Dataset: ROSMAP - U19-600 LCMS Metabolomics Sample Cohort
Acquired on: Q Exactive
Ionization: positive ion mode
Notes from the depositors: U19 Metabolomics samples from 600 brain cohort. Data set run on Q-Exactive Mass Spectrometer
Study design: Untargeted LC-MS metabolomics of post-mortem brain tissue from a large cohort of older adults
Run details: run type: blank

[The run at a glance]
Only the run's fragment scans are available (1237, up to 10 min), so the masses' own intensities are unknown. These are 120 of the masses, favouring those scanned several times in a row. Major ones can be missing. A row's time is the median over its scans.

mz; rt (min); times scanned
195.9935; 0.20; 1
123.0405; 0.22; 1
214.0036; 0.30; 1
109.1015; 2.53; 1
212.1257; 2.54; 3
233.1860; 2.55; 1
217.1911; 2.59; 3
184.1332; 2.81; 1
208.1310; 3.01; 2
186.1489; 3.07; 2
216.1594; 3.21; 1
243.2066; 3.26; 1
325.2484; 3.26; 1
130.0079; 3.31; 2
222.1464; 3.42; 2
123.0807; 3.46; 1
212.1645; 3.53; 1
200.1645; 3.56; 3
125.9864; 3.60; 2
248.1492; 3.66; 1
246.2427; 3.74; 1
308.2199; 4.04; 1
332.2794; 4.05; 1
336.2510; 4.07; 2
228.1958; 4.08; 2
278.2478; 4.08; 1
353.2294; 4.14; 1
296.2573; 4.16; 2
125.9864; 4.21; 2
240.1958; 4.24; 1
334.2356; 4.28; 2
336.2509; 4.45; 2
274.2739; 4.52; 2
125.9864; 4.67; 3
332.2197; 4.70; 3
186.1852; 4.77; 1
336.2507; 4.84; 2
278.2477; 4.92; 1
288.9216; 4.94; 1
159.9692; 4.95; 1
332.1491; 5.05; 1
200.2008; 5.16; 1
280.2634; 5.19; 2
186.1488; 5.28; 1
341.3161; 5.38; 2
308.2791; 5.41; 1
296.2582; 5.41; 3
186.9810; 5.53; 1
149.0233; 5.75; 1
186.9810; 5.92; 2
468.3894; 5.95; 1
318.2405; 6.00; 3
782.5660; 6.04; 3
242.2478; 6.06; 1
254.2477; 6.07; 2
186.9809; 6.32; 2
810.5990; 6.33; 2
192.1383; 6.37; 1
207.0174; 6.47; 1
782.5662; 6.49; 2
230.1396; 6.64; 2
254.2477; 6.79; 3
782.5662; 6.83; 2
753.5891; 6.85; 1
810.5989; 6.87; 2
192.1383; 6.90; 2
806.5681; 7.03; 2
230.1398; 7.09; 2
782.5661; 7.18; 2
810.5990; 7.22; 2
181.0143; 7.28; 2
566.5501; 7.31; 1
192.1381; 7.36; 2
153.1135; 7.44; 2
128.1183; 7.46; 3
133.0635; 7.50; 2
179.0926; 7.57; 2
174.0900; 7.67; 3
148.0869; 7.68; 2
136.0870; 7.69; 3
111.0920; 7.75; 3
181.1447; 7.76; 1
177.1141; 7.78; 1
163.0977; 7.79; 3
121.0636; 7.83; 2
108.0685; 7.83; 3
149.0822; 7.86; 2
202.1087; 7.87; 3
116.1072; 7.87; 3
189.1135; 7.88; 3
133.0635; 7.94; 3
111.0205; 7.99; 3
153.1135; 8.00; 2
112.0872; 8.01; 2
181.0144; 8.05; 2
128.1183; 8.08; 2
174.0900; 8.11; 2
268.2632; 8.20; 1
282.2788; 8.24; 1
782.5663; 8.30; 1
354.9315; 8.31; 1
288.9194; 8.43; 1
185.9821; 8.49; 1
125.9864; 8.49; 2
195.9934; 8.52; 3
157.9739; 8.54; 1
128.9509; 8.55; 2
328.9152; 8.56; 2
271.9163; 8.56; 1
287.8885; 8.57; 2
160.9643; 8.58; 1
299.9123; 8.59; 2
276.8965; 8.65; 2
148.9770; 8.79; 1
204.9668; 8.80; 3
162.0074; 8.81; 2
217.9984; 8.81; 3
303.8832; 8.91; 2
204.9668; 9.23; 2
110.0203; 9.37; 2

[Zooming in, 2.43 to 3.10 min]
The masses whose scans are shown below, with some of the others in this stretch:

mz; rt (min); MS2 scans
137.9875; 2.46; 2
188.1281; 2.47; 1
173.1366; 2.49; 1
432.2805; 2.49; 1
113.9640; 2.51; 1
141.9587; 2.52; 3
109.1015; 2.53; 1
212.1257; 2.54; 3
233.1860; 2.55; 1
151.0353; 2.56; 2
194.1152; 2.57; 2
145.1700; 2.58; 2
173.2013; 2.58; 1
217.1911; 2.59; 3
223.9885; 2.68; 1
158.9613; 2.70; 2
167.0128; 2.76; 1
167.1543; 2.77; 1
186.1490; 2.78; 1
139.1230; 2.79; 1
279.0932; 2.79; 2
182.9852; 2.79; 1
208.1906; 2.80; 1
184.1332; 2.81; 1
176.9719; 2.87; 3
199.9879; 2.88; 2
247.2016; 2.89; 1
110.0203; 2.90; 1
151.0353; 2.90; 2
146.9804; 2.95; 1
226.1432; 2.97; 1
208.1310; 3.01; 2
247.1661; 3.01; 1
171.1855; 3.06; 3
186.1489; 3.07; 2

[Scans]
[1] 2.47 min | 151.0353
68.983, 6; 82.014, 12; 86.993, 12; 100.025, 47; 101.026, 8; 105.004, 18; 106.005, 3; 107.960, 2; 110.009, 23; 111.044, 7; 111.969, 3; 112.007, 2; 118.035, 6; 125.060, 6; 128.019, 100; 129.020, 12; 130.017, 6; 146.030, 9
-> Likely magnesium adduct ion: MgC5H7N2O2+. Estimated probability 0.79.

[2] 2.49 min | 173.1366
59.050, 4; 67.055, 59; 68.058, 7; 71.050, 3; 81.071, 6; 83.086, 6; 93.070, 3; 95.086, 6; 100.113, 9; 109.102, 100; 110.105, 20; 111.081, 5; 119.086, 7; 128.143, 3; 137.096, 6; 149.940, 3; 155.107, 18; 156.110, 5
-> Likely formula C9H14O2 ([M+NH4]+, ion C9H18NO2+). What was isolated is the M+1 isotope of that ion. Estimated probability 0.88.

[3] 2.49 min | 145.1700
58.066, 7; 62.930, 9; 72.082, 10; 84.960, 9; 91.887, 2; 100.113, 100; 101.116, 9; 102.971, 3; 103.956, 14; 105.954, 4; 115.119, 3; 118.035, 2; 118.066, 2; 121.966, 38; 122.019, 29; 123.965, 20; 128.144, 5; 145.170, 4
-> Likely formula C8H20N2 ([M+H]+, ion C8H21N2+).

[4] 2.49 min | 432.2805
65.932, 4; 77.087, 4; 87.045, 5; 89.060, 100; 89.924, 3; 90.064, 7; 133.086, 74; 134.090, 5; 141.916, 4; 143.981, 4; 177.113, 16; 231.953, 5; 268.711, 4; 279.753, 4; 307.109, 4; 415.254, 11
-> Likely Nonaethylene glycol, OCCOCCOCCOCCOCCOCCOCCOCCOCCO (C18H38O10, [M+NH4]+). Estimated probability 0.86. Likely class: Organooxygen compounds.
Possible structures for C18H38O10 [M+NH4]+ (probability):
Nonaethylene glycol, OCCOCCOCCOCCOCCOCCOCCOCCOCCO, p=86%
not listed, p=14%
Annotated peaks:
87.045 = C4H7O2+
89.060 = C4H9O2+
133.086 = C6H13O3+
177.113 = C8H17O4+
415.254 = C18H39O10+ (loss of NH3)

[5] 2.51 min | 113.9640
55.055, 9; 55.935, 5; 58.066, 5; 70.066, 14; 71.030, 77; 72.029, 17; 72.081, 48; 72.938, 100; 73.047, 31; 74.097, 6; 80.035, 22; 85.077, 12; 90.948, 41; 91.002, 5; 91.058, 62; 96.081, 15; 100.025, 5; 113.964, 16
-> Likely iron adduct ion: FeC2H4NO+. This scan alone may not settle the call. Estimated probability 0.95.

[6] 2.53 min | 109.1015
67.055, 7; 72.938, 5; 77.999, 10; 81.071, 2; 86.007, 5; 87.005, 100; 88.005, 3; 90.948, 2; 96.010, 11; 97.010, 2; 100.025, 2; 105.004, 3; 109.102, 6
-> Composition C8H13+; not identified further. This scan alone may not settle the call. Much of the strong signal is not assigned to this ion.

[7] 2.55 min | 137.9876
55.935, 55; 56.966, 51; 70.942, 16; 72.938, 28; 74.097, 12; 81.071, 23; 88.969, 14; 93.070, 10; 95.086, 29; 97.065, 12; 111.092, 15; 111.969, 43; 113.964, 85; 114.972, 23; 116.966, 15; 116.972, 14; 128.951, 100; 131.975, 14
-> Reads as inorganic or metal-containing ion. Estimated probability 0.80.

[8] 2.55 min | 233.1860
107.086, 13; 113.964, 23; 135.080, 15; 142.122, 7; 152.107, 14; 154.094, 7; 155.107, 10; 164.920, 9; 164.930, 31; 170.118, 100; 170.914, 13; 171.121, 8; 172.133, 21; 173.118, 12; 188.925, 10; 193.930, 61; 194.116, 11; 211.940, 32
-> Ion formula probably C11H25N2O3+. This ion alone may not settle the call. Much of the strong signal is not assigned to this ion.

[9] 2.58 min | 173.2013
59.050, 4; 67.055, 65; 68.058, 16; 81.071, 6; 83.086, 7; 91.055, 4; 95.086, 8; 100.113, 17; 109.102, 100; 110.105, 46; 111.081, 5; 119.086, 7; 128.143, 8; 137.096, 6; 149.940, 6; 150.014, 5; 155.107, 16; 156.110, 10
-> Ion formula probably C10H25N2+. This spectrum alone may not be enough to confirm it. Much of the strong signal is not assigned to this ion.

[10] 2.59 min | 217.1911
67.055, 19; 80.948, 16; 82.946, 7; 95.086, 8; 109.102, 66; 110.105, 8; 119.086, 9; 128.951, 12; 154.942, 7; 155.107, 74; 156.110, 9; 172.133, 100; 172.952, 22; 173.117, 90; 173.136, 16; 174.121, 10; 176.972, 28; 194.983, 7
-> Ion formula probably C11H25N2O2+. This ion alone may not settle the call. Much of the strong signal is not assigned to this ion.

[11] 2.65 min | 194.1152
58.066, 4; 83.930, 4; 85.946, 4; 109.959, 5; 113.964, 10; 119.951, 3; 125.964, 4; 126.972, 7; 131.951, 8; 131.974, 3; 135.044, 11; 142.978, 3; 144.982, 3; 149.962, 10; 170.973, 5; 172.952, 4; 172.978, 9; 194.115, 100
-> Reads as inorganic or metal-containing ion. This scan alone may not settle the call. Estimated probability 0.78.

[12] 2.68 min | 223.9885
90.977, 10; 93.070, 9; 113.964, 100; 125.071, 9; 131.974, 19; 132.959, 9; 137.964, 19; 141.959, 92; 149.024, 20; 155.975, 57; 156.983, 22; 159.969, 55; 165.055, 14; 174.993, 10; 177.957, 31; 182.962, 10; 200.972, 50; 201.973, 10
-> Reads as inorganic or metal-containing ion. Estimated probability 0.80.

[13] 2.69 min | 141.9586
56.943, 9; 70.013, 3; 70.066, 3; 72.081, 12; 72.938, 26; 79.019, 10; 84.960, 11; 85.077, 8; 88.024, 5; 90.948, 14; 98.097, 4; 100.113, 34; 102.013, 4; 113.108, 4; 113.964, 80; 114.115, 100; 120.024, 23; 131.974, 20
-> Reads as inorganic or metal-containing ion. Estimated probability 0.80.

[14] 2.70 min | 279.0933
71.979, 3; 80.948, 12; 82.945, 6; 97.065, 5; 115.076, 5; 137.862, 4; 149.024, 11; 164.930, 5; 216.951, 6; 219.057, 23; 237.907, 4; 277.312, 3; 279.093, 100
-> Composition C18H16OP+; not identified further. This scan alone may not settle the call.

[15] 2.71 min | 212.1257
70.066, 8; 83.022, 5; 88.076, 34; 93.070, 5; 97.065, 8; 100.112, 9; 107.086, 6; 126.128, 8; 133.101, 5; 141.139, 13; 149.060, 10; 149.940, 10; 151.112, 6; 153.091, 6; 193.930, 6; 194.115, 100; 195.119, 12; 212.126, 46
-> Losses from the precursor: H2O to 194.115. Formula candidates: C9H19NNaO3+ 0.20.

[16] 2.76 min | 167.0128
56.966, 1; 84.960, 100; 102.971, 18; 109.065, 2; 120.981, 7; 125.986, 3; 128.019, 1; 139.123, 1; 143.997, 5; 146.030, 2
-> Reads as inorganic or metal-containing ion. Estimated probability 0.80.

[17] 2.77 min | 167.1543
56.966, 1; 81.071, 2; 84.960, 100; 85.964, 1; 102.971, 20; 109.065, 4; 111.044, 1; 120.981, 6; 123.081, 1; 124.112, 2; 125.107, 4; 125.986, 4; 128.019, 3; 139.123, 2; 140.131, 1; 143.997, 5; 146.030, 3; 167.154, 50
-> Ion formula probably C10H19N2+. This spectrum alone may not be enough to confirm it. Much of the strong signal is not assigned to this ion.

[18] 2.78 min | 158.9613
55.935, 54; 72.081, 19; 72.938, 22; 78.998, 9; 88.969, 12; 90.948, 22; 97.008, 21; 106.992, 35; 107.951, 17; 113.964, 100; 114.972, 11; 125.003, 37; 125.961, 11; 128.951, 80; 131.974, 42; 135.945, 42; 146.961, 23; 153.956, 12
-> Reads as salt cluster ion. Estimated probability 0.80.

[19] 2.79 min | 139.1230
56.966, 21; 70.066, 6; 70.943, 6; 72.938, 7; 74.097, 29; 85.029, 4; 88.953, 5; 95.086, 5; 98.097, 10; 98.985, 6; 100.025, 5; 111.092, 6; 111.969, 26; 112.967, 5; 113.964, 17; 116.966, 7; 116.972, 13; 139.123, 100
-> Ion formula probably C8H15N2+. This spectrum alone may not be enough to confirm it.

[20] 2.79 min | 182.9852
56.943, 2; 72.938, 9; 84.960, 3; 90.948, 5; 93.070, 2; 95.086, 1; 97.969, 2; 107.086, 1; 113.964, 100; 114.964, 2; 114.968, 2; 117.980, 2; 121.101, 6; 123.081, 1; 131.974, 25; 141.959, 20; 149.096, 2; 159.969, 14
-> Reads as inorganic or metal-containing ion. Estimated probability 0.80.

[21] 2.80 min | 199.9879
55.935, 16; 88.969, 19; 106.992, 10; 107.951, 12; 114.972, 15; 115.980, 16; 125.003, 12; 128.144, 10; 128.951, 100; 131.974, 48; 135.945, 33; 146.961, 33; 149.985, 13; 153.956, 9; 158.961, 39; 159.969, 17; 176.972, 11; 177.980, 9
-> Reads as inorganic or metal-containing ion. Estimated probability 0.80.

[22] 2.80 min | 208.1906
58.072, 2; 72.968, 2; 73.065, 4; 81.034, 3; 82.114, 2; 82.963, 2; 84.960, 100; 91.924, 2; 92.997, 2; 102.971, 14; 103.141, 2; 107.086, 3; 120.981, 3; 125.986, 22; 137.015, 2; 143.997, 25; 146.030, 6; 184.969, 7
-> Ion formula probably C10H26NO3+. This ion alone may not settle the call. Much of the strong signal is not assigned to this ion.

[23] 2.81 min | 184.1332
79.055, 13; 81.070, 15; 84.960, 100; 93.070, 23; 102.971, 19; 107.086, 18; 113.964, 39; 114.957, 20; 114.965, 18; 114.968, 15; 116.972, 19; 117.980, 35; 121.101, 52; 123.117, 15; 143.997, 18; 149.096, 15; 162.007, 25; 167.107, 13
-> Likely formula C10H14O2 ([M+NH4]+, ion C10H18NO2+). Much of the strong signal is not assigned to this ion.

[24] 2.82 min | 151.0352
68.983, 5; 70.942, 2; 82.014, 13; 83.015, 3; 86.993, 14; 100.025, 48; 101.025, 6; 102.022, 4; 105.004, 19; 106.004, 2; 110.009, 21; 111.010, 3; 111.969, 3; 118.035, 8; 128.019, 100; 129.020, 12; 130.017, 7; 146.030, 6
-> Likely magnesium adduct ion: MgC5H7N2O2+. Estimated probability 0.79.

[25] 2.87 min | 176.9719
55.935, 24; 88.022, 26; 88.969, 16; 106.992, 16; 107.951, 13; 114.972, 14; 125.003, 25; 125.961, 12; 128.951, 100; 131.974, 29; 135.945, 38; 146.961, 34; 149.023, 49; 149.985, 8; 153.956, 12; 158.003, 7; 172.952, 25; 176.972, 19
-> Reads as inorganic or metal-containing ion. Estimated probability 0.80.

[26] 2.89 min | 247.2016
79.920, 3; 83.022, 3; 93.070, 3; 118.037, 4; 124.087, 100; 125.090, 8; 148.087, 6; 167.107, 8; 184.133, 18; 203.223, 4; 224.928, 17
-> Not annotated.

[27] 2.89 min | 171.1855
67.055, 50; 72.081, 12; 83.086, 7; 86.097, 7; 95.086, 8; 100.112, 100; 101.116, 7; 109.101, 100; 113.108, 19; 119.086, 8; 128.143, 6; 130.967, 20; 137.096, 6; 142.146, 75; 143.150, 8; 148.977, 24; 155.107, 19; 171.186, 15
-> Likely formula C10H22N2 ([M+H]+, ion C10H23N2+). Estimated probability 0.84.
Annotated peaks:
67.055 = C5H7+
72.081 = C4H10N+ (loss of C6H13N)
83.086 = C6H11+ (loss of C4H12N2)
86.097 = C5H12N+ (loss of C5H11N)
100.112 = C6H14N+ (loss of C4H9N)
113.108 = C6H13N2+ (loss of C4H10)
128.143 = C8H18N+ (loss of C2H5N)
171.186 = C10H23N2+ (precursor)

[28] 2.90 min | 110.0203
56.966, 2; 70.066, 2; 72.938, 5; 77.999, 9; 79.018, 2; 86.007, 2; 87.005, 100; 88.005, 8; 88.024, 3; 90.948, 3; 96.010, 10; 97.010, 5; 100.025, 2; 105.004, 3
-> Reads as inorganic or metal-containing ion. This scan alone may not settle the call. Estimated probability 0.89.

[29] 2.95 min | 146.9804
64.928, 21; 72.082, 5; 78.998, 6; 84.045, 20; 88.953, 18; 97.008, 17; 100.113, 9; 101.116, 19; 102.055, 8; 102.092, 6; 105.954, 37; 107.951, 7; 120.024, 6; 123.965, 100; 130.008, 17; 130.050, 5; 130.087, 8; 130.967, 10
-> Reads as inorganic or metal-containing ion. Estimated probability 0.80.

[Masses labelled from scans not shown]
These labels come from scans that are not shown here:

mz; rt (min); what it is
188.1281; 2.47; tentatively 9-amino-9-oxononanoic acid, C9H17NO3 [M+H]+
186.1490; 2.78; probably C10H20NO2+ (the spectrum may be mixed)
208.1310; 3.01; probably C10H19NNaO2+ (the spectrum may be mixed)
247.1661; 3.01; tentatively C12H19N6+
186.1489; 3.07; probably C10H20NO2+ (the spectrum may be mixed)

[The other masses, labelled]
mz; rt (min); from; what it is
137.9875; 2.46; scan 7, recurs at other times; probably an inorganic or metal-containing ion (perhaps background, or a peak's tail)
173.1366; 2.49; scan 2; perhaps an isotope peak of C9H18NO2+
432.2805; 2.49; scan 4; likely Nonaethylene glycol, C18H38O10 [M+NH4]+, usually a lab contaminant
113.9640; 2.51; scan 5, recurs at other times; probably an iron adduct ion (perhaps background, or a peak's tail)
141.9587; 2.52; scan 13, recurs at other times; probably an inorganic or metal-containing ion (perhaps background, or a peak's tail)
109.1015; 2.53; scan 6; probably C8H13+ (the spectrum may be mixed)
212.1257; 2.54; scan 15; unknown
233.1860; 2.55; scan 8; tentatively C11H25N2O3+ (the spectrum may be mixed)
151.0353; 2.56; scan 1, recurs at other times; probably a magnesium adduct ion (perhaps background, or a peak's tail)
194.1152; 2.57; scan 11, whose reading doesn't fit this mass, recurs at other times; unknown (perhaps background, or a peak's tail)
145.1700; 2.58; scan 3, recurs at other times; probably C8H20N2 [M+H]+ (perhaps background, or a peak's tail)
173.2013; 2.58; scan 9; tentatively C10H25N2+ (the spectrum may be mixed)
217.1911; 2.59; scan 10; tentatively C11H25N2O2+ (the spectrum may be mixed)
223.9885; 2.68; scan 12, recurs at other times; probably an inorganic or metal-containing ion (perhaps background, or a peak's tail)
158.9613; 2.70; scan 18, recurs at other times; probably a salt cluster ion (perhaps background, or a peak's tail)
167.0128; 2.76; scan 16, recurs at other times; probably an inorganic or metal-containing ion (perhaps background, or a peak's tail)
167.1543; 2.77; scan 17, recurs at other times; tentatively C10H19N2+ (the spectrum may be mixed) (perhaps background, or a peak's tail)
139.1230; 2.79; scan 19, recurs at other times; tentatively C8H15N2+ (perhaps background, or a peak's tail)
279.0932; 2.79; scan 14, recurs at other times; probably C18H16OP+ (perhaps background, or a peak's tail)
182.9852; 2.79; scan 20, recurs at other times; probably an inorganic or metal-containing ion (perhaps background, or a peak's tail)
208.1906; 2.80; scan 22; tentatively C10H26NO3+ (the spectrum may be mixed)
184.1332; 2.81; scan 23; probably C10H14O2 [M+NH4]+ (the spectrum may be mixed)
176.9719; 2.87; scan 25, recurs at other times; probably an inorganic or metal-containing ion (perhaps background, or a peak's tail)
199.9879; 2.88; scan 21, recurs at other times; probably an inorganic or metal-containing ion (perhaps background, or a peak's tail)
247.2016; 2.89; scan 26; unknown
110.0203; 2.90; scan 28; probably an inorganic or metal-containing ion
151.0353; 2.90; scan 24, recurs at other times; probably a magnesium adduct ion (perhaps background, or a peak's tail)
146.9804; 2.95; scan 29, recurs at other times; probably an inorganic or metal-containing ion (perhaps background, or a peak's tail)
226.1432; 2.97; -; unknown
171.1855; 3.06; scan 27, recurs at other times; probably C10H22N2 [M+H]+ (perhaps background, or a peak's tail)